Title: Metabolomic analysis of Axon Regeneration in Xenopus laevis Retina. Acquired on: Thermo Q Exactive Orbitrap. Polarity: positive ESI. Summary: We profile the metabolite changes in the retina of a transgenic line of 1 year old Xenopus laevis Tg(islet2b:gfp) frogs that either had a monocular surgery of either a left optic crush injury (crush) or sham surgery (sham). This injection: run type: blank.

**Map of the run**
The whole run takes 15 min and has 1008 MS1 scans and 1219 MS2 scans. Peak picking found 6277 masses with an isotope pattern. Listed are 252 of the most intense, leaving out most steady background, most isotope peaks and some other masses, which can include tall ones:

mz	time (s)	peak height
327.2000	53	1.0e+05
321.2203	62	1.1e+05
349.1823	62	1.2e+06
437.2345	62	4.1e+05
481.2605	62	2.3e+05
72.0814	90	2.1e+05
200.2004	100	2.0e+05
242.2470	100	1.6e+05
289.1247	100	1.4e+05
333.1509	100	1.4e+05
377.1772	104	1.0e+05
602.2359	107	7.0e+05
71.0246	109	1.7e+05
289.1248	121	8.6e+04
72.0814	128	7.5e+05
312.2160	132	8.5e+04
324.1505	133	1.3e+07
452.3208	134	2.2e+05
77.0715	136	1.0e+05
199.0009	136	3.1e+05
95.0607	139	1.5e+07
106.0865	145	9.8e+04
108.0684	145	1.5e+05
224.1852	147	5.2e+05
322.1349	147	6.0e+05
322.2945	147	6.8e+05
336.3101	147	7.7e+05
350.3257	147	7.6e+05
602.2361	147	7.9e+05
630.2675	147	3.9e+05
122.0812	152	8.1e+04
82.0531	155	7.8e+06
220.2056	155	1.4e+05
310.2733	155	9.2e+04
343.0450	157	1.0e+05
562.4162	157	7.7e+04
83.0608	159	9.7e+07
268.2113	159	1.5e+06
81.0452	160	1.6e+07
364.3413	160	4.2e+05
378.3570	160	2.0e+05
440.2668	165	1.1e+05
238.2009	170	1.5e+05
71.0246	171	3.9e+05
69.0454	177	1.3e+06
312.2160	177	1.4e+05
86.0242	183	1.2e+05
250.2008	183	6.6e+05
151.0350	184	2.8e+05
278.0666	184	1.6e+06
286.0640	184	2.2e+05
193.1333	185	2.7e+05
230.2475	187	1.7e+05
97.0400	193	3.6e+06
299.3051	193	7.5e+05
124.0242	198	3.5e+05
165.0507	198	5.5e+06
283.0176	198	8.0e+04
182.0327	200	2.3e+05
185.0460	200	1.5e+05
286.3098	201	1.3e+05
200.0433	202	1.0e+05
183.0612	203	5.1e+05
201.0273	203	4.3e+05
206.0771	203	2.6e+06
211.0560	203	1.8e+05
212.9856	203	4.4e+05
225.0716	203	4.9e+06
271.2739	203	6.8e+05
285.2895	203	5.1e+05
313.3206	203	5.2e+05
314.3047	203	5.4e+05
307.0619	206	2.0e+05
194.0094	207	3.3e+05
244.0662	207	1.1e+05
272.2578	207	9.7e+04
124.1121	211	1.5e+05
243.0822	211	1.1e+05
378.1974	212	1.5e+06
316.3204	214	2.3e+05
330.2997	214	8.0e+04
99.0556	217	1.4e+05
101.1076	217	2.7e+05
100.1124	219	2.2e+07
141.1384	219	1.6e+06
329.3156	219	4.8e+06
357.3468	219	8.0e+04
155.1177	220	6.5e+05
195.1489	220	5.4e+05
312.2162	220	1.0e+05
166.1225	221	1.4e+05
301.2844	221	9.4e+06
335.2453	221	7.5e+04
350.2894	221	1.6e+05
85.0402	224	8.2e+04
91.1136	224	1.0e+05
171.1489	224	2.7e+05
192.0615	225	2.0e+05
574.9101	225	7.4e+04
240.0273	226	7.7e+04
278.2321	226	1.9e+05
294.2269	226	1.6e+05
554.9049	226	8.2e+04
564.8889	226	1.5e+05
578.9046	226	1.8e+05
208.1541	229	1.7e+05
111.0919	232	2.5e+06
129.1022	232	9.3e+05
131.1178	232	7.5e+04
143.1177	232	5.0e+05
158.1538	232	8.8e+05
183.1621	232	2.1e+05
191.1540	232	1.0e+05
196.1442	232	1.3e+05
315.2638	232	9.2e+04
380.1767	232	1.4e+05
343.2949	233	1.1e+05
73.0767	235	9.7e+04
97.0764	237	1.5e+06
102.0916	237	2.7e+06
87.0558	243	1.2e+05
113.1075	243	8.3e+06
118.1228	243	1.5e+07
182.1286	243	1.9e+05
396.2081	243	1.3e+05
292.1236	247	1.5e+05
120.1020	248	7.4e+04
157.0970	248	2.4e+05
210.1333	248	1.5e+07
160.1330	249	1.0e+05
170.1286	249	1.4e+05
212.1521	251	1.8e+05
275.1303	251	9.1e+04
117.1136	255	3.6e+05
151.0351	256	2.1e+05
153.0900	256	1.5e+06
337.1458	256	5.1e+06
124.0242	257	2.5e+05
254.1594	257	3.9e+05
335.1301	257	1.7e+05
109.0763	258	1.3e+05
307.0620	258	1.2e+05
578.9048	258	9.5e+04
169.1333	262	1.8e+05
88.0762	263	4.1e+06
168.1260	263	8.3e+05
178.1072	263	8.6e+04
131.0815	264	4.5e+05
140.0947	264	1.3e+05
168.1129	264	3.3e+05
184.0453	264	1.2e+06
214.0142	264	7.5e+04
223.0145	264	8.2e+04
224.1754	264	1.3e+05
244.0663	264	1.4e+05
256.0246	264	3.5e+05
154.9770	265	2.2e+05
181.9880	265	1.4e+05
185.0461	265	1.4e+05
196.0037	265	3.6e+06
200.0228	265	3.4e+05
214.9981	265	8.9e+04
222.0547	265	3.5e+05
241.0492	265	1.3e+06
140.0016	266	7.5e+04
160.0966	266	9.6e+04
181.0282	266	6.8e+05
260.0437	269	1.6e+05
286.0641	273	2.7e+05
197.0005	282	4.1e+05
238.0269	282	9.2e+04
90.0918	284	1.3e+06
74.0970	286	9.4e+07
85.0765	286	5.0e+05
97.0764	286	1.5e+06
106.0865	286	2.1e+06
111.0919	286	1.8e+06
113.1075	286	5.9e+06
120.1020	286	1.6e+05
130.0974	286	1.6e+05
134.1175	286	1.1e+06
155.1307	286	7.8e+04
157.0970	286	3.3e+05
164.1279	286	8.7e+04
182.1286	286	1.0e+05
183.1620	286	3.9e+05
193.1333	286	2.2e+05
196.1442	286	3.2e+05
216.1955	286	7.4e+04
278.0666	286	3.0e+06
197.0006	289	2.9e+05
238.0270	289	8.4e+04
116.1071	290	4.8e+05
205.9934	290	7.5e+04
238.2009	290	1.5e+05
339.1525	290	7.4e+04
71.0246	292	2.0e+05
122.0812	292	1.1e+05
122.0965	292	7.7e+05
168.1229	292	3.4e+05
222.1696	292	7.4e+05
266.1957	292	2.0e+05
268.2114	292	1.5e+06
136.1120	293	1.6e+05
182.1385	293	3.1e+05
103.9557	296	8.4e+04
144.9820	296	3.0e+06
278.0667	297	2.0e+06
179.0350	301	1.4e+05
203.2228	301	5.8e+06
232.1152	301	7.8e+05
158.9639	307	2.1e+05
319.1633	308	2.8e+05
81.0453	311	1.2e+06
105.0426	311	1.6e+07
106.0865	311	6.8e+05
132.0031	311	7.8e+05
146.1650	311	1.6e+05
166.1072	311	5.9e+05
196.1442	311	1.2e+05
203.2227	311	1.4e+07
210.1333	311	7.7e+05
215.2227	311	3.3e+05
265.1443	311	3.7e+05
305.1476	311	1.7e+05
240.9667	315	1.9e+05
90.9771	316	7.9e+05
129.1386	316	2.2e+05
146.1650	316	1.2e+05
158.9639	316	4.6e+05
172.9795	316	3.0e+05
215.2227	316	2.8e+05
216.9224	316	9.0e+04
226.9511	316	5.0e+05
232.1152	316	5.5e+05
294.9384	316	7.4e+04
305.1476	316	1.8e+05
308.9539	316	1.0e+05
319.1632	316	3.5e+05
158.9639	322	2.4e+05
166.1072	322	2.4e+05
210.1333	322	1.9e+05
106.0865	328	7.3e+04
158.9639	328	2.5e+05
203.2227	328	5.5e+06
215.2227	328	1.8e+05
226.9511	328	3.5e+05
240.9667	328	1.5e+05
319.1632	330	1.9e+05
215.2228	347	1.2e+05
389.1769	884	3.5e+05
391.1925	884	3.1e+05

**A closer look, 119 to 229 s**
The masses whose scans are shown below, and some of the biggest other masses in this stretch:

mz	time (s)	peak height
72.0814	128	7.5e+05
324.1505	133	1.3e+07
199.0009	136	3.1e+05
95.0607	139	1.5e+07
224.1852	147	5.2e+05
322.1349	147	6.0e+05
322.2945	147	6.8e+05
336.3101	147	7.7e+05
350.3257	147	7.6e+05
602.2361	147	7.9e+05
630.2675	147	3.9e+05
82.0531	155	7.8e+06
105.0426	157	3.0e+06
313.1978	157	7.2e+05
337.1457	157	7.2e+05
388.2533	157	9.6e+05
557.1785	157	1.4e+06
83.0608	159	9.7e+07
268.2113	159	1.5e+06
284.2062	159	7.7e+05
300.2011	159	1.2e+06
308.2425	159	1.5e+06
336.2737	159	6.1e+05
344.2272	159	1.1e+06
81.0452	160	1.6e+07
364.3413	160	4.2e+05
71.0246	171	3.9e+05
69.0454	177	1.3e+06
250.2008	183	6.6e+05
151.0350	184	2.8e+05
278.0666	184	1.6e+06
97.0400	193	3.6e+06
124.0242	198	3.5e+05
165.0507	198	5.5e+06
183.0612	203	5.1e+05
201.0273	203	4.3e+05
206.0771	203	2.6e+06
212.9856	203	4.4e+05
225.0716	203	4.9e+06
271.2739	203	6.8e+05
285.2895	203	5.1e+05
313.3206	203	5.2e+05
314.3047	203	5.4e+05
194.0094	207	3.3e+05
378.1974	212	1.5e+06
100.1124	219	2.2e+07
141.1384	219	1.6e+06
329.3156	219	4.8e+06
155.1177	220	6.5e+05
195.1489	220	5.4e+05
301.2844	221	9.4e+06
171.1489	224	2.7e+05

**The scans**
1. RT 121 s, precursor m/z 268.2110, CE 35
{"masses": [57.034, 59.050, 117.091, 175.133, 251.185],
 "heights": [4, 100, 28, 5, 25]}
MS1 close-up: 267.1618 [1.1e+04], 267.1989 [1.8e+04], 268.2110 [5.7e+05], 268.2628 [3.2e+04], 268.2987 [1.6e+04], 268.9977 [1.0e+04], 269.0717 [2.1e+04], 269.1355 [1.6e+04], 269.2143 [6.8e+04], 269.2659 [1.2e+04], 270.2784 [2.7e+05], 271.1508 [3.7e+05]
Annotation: C12H30NO5+; most likely C12H26O5 as [M+NH4]+. No structure assigned. Confidence 0.99. Class: Organooxygen compounds.
Candidates for C12H26O5 [M+NH4]+, with the chance of each: 3-[3-[3-(3-hydroxypropoxy)propoxy]propoxy]propan-1-ol, OCCCOCCCOCCCOCCCO, p=48%; Tetrapropylene glycol, CC(O)COC(C)COC(C)COC(C)CO, p=23%; other, p=29%
Peak formulas, by exact mass: 57.034 = C3H5O+; 59.050 = C3H7O+; 117.091 = C6H13O2+; 175.133 = C9H19O3+; 251.185 = C12H27O5+ (NH3 lost)

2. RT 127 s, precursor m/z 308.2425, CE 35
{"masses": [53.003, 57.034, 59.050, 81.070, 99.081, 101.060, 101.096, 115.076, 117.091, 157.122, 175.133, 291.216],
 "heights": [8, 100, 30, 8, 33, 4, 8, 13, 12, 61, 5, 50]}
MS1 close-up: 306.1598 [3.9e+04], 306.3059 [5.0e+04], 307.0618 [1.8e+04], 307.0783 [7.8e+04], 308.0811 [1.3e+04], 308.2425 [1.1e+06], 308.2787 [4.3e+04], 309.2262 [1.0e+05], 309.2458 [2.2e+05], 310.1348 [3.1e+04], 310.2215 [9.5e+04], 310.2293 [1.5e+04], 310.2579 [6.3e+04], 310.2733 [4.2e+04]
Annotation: C15H34NO5+; most likely C15H30O5 as [M+NH4]+. No structure assigned. Confidence 0.96.
Candidates for C15H30O5 [M+NH4]+, with the chance of each: C=CCOCC(C)OCC(C)OCC(C)OCC(C)O, p=44%; 2-[2-[2-(2-prop-2-enoxypropoxy)propoxy]propoxy]propan-1-ol, C=CCOC(C)COC(C)COC(C)COC(C)CO, p=9%; CC1COC(C)COC(C)COC(C)COC(C)CO1 (in silico), p=3%; other, p=44%
Peak formulas, by exact mass: 53.003 = C3HO+; 57.034 = C3H5O+; 59.050 = C3H7O+; 81.070 = C6H9+; 99.081 = C6H11O+; 101.060 = C5H9O2+; 101.096 = C6H13O+; 115.076 = C6H11O2+; 117.091 = C6H13O2+; 157.122 = C9H17O2+; 175.133 = C9H19O3+; 291.216 = C15H31O5+ (NH3 lost)

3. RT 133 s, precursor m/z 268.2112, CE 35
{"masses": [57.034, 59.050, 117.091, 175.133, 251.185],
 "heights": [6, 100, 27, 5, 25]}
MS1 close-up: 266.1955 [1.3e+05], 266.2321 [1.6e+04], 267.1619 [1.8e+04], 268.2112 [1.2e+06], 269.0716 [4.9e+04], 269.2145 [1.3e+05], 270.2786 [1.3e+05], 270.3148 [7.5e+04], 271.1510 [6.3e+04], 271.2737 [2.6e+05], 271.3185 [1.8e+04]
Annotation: C12H30NO5+; most likely C12H26O5 as [M+NH4]+. No structure assigned. Confidence 0.99. Class: Organooxygen compounds.
Candidates for C12H26O5 [M+NH4]+, with the chance of each: 3-[3-[3-(3-hydroxypropoxy)propoxy]propoxy]propan-1-ol, OCCCOCCCOCCCOCCCO, p=48%; Tetrapropylene glycol, CC(O)COC(C)COC(C)COC(C)CO, p=23%; other, p=29%
Peak formulas, by exact mass: 57.034 = C3H5O+; 59.050 = C3H7O+; 117.091 = C6H13O2+; 175.133 = C9H19O3+; 251.185 = C12H27O5+ (NH3 lost)

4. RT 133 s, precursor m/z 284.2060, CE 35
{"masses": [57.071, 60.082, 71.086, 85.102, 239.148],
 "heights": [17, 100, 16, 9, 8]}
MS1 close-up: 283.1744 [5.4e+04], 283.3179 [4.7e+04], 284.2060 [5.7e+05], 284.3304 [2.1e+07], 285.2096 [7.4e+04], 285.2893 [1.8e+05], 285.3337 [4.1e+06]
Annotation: Fragments with one fitting formula: 85.102 C6H13+, 71.086 C5H11+, 60.082 C3H10N+, 57.071 C4H9+. Formula: undetermined. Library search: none. The spectrum may be mixed.

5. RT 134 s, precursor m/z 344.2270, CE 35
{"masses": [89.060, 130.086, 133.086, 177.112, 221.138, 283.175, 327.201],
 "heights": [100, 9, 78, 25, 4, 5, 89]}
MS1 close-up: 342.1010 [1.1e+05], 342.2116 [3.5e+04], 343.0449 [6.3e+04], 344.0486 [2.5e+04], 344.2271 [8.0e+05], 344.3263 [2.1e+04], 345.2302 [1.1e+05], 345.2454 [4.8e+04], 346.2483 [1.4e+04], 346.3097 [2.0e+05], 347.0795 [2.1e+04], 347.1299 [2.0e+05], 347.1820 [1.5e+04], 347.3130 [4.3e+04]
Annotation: C14H30O8, seen as [M+NH4]+; assigned to heptaethylene glycol, OCCOCCOCCOCCOCCOCCOCCO. Confidence 0.95. Class: Organooxygen compounds.
Candidates for C14H30O8 [M+NH4]+, with the chance of each: heptaethylene glycol, OCCOCCOCCOCCOCCOCCOCCO, p=95%; other, p=5%
Peak formulas, by exact mass: 89.060 = C4H9O2+; 133.086 = C6H13O3+; 177.112 = C8H17O4+; 283.175 = C12H27O7+ (C2H7NO lost); 327.201 = C14H31O8+ (NH3 lost)

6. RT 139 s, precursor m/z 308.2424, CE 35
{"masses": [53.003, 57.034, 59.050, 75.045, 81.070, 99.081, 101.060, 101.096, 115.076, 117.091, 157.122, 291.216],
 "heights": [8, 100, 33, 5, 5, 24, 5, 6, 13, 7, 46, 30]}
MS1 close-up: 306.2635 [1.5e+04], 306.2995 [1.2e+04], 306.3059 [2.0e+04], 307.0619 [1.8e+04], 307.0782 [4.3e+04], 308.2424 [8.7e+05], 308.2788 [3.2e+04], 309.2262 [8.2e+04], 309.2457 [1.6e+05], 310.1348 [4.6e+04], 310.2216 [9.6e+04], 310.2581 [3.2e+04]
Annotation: C15H34NO5+; most likely C15H30O5 as [M+NH4]+. No structure assigned. Confidence 0.96.
Candidates for C15H30O5 [M+NH4]+, with the chance of each: C=CCOCC(C)OCC(C)OCC(C)OCC(C)O, p=44%; 2-[2-[2-(2-prop-2-enoxypropoxy)propoxy]propoxy]propan-1-ol, C=CCOC(C)COC(C)COC(C)COC(C)CO, p=9%; CC1COC(C)COC(C)COC(C)COC(C)CO1 (in silico), p=3%; other, p=44%
Peak formulas, by exact mass: 53.003 = C3HO+; 57.034 = C3H5O+; 59.050 = C3H7O+; 75.045 = C3H7O2+; 81.070 = C6H9+; 99.081 = C6H11O+; 101.060 = C5H9O2+; 101.096 = C6H13O+; 115.076 = C6H11O2+; 117.091 = C6H13O2+; 157.122 = C9H17O2+; 291.216 = C15H31O5+ (NH3 lost)

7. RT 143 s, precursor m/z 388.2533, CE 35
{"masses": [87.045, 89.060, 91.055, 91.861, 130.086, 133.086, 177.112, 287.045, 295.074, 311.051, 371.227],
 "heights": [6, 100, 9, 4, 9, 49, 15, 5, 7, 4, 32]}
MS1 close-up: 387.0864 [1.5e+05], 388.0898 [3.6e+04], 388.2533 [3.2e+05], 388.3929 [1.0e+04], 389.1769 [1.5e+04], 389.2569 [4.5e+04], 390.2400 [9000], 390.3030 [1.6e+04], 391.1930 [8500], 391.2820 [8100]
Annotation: Likely Octaethylene glycol, OCCOCCOCCOCCOCCOCCOCCOCCO (C16H34O9, [M+NH4]+). Confidence 0.87. Class: Organooxygen compounds.
Candidates for C16H34O9 [M+NH4]+, with the chance of each: Octaethylene glycol, OCCOCCOCCOCCOCCOCCOCCOCCO, p=87%; other, p=13%
Peak formulas, by exact mass: 87.045 = C4H7O2+; 89.060 = C4H9O2+; 91.055 = C7H7+; 133.086 = C6H13O3+; 177.112 = C8H17O4+; 371.227 = C16H35O9+ (NH3 lost)

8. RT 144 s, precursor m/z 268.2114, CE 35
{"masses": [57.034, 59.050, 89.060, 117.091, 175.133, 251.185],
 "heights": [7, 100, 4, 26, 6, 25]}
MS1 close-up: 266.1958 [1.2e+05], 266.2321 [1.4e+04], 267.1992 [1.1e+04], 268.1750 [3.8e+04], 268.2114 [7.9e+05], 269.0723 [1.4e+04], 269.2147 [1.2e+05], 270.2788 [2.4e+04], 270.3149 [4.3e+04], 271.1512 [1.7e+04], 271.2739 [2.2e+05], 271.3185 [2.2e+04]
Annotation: C12H30NO5+; most likely C12H26O5 as [M+NH4]+. No structure assigned. Confidence 0.99. Class: Organooxygen compounds.
Candidates for C12H26O5 [M+NH4]+, with the chance of each: 3-[3-[3-(3-hydroxypropoxy)propoxy]propoxy]propan-1-ol, OCCCOCCCOCCCOCCCO, p=48%; Tetrapropylene glycol, CC(O)COC(C)COC(C)COC(C)CO, p=23%; other, p=29%
Peak formulas, by exact mass: 57.034 = C3H5O+; 59.050 = C3H7O+; 89.060 = C4H9O2+; 117.091 = C6H13O2+; 175.133 = C9H19O3+; 251.185 = C12H27O5+ (NH3 lost)

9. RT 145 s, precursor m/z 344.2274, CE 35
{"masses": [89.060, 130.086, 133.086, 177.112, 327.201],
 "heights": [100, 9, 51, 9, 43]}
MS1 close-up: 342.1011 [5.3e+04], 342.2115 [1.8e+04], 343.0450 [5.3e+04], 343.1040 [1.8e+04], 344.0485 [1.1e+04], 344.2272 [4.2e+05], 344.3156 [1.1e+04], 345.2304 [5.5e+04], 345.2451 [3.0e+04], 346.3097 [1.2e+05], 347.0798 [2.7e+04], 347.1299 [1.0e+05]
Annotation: C14H30O8, seen as [M+NH4]+; assigned to heptaethylene glycol, OCCOCCOCCOCCOCCOCCOCCO. Confidence 0.94. Class: Organooxygen compounds.
Candidates for C14H30O8 [M+NH4]+, with the chance of each: heptaethylene glycol, OCCOCCOCCOCCOCCOCCOCCO, p=94%; other, p=6%
Peak formulas, by exact mass: 89.060 = C4H9O2+; 133.086 = C6H13O3+; 177.112 = C8H17O4+; 327.201 = C14H31O8+ (NH3 lost)

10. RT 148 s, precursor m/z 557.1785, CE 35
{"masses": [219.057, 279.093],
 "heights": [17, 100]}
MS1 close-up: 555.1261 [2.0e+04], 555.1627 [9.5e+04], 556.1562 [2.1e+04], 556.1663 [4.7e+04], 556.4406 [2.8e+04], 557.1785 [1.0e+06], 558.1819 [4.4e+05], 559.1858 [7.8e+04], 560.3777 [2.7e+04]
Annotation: The ion is C36H31O2P2+.

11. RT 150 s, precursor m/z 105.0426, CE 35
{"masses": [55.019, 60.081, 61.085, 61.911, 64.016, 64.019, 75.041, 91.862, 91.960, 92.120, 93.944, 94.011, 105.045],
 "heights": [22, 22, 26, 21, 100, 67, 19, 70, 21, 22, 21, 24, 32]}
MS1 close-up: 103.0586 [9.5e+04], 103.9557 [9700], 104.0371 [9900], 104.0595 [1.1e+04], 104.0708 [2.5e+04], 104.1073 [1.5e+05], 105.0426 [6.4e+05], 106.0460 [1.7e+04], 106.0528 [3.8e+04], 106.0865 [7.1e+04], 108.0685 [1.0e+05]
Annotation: Formula: undetermined. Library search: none.

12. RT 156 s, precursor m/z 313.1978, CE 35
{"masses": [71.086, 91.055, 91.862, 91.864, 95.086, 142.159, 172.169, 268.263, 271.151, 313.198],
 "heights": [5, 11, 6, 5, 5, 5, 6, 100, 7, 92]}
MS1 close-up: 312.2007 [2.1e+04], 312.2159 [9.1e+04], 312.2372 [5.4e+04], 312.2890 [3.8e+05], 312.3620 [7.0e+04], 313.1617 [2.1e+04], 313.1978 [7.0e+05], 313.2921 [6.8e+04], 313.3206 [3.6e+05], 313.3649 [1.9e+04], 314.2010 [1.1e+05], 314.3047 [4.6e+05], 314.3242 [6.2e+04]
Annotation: The ion is C15H30NaO5+. Another ion of the same compound would help confirm this.

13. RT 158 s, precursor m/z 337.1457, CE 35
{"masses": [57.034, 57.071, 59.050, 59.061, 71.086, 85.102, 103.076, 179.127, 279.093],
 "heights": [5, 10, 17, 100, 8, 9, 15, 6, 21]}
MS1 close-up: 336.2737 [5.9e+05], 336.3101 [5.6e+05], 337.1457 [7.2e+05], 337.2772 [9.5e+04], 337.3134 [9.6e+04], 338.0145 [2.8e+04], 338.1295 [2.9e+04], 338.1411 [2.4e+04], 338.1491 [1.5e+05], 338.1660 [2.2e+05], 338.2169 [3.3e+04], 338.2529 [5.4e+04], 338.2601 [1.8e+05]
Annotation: Fragments with one fitting formula: 85.102 C6H13+, 71.086 C5H11+, 59.061 C2H7N2+, 59.050 C3H7O+, 57.071 C4H9+, 57.034 C3H5O+. Formula: undetermined. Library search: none.

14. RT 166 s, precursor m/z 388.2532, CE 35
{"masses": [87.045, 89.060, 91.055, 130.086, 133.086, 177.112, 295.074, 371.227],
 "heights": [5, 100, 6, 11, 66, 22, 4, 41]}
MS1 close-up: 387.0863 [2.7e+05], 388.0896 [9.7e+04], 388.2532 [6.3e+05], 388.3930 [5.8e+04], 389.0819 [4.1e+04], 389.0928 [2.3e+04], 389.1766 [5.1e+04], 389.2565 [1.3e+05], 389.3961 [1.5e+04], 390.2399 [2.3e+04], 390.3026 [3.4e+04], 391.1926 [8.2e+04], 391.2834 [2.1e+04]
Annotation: Likely Octaethylene glycol, OCCOCCOCCOCCOCCOCCOCCOCCO (C16H34O9, [M+NH4]+). Confidence 0.90. Class: Organooxygen compounds.
Candidates for C16H34O9 [M+NH4]+, with the chance of each: Octaethylene glycol, OCCOCCOCCOCCOCCOCCOCCOCCO, p=90%; other, p=10%
Peak formulas, by exact mass: 87.045 = C4H7O2+; 89.060 = C4H9O2+; 91.055 = C7H7+; 133.086 = C6H13O3+; 177.112 = C8H17O4+; 371.227 = C16H35O9+ (NH3 lost)

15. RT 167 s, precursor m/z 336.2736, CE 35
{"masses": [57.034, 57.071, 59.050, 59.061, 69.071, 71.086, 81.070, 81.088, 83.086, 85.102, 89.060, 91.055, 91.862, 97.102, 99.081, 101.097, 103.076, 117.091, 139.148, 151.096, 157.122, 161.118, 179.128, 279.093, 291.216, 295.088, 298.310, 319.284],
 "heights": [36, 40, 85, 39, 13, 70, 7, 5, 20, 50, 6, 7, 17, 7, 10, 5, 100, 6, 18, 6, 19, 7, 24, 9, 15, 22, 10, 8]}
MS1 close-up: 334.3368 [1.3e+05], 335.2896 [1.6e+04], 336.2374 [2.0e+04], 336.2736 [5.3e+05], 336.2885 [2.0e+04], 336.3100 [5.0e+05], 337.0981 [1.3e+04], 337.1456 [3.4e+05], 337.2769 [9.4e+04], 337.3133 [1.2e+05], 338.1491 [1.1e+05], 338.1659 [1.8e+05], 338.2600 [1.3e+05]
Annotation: Best ion formula, uncertain: C17H38NO5+. Confidence 0.88. The spectrum may be mixed.
Peak formulas, by exact mass: 57.034 = C3H5O+; 57.071 = C4H9+; 59.050 = C3H7O+; 69.071 = C5H9+; 71.086 = C5H11+; 81.070 = C6H9+; 83.086 = C6H11+; 85.102 = C6H13+; 91.055 = C7H7+; 97.102 = C7H13+; 99.081 = C6H11O+; 101.097 = C6H13O+; 103.076 = C5H11O2+; 117.091 = C6H13O2+; 139.148 = C10H19+; 151.096 = C6H15O4+; 157.122 = C9H17O2+; 161.118 = C8H17O3+; 179.128 = C8H19O4+; 291.216 = C15H31O5+ (C2H7N lost)

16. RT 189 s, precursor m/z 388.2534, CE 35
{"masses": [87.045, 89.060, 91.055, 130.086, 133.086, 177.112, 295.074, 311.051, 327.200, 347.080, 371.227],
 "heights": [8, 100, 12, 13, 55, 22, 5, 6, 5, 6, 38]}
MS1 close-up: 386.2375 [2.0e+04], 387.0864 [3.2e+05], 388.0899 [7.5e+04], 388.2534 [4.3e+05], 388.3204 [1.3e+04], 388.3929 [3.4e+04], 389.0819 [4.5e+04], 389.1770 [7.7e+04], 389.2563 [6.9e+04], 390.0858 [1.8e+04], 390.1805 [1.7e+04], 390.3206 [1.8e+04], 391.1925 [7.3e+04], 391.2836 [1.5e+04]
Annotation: Likely Octaethylene glycol, OCCOCCOCCOCCOCCOCCOCCOCCO (C16H34O9, [M+NH4]+). Confidence 0.88. Class: Organooxygen compounds.
Candidates for C16H34O9 [M+NH4]+, with the chance of each: Octaethylene glycol, OCCOCCOCCOCCOCCOCCOCCOCCO, p=88%; other, p=12%
Peak formulas, by exact mass: 87.045 = C4H7O2+; 89.060 = C4H9O2+; 91.055 = C7H7+; 133.086 = C6H13O3+; 177.112 = C8H17O4+; 327.200 = C14H31O8+ (C2H7NO lost); 371.227 = C16H35O9+ (NH3 lost)

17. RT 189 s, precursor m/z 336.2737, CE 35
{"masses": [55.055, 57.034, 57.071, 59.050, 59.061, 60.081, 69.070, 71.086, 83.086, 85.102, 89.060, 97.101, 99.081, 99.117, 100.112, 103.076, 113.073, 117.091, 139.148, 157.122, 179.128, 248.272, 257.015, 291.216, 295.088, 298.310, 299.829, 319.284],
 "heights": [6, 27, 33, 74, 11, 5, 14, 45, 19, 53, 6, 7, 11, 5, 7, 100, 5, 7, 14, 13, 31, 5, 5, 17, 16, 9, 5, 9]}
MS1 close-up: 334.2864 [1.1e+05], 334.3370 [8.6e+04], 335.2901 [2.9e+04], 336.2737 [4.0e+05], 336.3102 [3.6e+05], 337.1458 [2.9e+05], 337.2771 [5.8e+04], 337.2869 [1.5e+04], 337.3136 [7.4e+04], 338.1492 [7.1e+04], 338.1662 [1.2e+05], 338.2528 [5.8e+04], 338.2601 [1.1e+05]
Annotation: Best ion formula, uncertain: C17H38NO5+. Confidence 0.88.
Peak formulas, by exact mass: 55.055 = C4H7+; 57.034 = C3H5O+; 57.071 = C4H9+; 59.050 = C3H7O+; 69.070 = C5H9+; 71.086 = C5H11+; 83.086 = C6H11+; 85.102 = C6H13+; 97.101 = C7H13+; 99.081 = C6H11O+; 99.117 = C7H15+; 103.076 = C5H11O2+; 117.091 = C6H13O2+; 139.148 = C10H19+; 157.122 = C9H17O2+; 179.128 = C8H19O4+; 291.216 = C15H31O5+ (C2H7N lost)

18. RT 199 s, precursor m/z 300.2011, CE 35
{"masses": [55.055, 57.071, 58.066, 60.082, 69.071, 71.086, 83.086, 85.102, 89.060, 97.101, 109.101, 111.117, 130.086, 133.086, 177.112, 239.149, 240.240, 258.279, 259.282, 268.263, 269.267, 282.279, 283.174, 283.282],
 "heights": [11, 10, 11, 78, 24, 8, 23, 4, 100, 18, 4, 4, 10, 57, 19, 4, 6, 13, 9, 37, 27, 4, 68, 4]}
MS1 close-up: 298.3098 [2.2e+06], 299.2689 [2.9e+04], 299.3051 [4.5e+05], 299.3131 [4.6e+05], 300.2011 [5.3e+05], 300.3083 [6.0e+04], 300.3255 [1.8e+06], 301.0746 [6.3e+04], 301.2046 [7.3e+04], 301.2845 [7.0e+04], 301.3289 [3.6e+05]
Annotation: The ion is C12H30NO7+. Confidence 0.98. Class: Organooxygen compounds. A better scan would help confirm this. The spectrum may be mixed.
Peak formulas, by exact mass: 55.055 = C4H7+; 57.071 = C4H9+; 69.071 = C5H9+; 71.086 = C5H11+; 83.086 = C6H11+; 85.102 = C6H13+; 89.060 = C4H9O2+; 97.101 = C7H13+; 109.101 = C8H13+; 111.117 = C8H15+; 133.086 = C6H13O3+; 239.149 = C10H23O6+ (C2H7NO lost); 283.174 = C12H27O7+ (NH3 lost)

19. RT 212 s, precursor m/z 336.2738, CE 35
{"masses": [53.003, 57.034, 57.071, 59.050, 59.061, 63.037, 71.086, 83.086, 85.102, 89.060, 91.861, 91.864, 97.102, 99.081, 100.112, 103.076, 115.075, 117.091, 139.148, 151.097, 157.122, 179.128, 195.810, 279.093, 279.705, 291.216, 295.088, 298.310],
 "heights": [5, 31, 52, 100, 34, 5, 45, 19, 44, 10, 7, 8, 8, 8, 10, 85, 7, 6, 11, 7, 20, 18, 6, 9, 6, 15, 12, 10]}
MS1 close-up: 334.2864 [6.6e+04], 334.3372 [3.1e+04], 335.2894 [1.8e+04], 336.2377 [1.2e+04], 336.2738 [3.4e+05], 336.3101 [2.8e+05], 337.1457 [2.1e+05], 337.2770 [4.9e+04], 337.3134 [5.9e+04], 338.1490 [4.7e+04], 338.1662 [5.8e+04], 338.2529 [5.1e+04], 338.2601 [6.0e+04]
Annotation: Best ion formula, uncertain: C17H38NO5+. Confidence 0.88.
Peak formulas, by exact mass: 53.003 = C3HO+; 57.034 = C3H5O+; 57.071 = C4H9+; 59.050 = C3H7O+; 71.086 = C5H11+; 83.086 = C6H11+; 85.102 = C6H13+; 97.102 = C7H13+; 99.081 = C6H11O+; 103.076 = C5H11O2+; 115.075 = C6H11O2+; 117.091 = C6H13O2+; 139.148 = C10H19+; 151.097 = C6H15O4+; 157.122 = C9H17O2+; 179.128 = C8H19O4+; 291.216 = C15H31O5+ (C2H7N lost)

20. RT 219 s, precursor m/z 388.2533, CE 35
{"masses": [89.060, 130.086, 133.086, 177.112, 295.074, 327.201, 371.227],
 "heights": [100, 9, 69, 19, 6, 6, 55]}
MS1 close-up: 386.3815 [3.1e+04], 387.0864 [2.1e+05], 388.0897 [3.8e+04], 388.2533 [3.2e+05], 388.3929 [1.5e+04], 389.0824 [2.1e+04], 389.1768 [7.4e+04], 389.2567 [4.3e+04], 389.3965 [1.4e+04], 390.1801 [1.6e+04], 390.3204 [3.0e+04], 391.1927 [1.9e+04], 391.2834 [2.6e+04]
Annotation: Likely Octaethylene glycol, OCCOCCOCCOCCOCCOCCOCCOCCO (C16H34O9, [M+NH4]+). Confidence 0.90. Class: Organooxygen compounds.
Candidates for C16H34O9 [M+NH4]+, with the chance of each: Octaethylene glycol, OCCOCCOCCOCCOCCOCCOCCOCCO, p=90%; other, p=10%
Peak formulas, by exact mass: 89.060 = C4H9O2+; 133.086 = C6H13O3+; 177.112 = C8H17O4+; 327.201 = C14H31O8+ (C2H7NO lost); 371.227 = C16H35O9+ (NH3 lost)

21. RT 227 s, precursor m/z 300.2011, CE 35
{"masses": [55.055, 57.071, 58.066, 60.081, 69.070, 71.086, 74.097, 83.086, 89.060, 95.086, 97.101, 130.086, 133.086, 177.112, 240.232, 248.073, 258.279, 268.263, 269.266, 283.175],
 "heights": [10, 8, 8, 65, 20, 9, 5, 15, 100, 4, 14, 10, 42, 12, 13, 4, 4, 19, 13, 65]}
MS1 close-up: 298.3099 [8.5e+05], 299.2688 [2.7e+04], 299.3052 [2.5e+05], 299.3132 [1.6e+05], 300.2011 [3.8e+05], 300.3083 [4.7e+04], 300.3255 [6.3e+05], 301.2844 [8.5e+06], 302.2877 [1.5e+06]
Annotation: Best ion formula, uncertain: C12H30NO7+. The call may need more than this one scan. Confidence 0.77. The spectrum may be mixed.
Peak formulas, by exact mass: 55.055 = C4H7+; 57.071 = C4H9+; 69.070 = C5H9+; 71.086 = C5H11+; 83.086 = C6H11+; 89.060 = C4H9O2+; 95.086 = C7H11+; 97.101 = C7H13+; 133.086 = C6H13O3+; 283.175 = C12H27O7+ (NH3 lost)

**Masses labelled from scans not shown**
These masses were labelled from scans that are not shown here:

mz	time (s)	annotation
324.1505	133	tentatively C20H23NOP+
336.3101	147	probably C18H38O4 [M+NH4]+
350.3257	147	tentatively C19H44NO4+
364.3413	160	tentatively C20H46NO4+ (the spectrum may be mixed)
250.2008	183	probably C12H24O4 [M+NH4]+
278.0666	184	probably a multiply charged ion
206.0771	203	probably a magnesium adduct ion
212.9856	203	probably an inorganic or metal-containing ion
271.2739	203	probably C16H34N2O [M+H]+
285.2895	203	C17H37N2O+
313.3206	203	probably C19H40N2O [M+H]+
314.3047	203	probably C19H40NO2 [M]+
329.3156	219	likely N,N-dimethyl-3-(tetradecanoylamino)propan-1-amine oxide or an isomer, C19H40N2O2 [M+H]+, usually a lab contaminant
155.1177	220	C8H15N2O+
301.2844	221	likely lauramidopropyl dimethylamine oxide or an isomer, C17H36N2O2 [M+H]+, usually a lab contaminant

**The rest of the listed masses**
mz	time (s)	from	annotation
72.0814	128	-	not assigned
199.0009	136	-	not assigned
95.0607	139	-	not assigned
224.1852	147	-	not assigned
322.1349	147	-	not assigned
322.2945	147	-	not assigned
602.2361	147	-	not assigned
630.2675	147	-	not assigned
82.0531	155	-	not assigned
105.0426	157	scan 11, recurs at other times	not assigned (perhaps background, or a peak's tail)
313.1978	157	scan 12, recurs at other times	probably C15H30NaO5+ (perhaps background, or a peak's tail)
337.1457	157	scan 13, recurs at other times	not assigned (perhaps background, or a peak's tail)
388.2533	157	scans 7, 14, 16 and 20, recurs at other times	likely Octaethylene glycol, C16H34O9 [M+NH4]+, usually a lab contaminant (perhaps background, or a peak's tail)
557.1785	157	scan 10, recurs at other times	probably C36H31O2P2+ (perhaps background, or a peak's tail)
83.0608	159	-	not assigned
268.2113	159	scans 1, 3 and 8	probably C12H26O5 [M+NH4]+
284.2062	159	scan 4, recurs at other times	not assigned (perhaps background, or a peak's tail)
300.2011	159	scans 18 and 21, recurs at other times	probably C12H30NO7+ (the spectrum may be mixed) (perhaps background, or a peak's tail)
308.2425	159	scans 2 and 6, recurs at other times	probably C15H30O5 [M+NH4]+ (perhaps background, or a peak's tail)
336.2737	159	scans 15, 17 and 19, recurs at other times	tentatively C17H38NO5+ (the spectrum may be mixed) (perhaps background, or a peak's tail)
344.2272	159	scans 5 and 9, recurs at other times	heptaethylene glycol, C14H30O8 [M+NH4]+, usually a lab contaminant (perhaps background, or a peak's tail)
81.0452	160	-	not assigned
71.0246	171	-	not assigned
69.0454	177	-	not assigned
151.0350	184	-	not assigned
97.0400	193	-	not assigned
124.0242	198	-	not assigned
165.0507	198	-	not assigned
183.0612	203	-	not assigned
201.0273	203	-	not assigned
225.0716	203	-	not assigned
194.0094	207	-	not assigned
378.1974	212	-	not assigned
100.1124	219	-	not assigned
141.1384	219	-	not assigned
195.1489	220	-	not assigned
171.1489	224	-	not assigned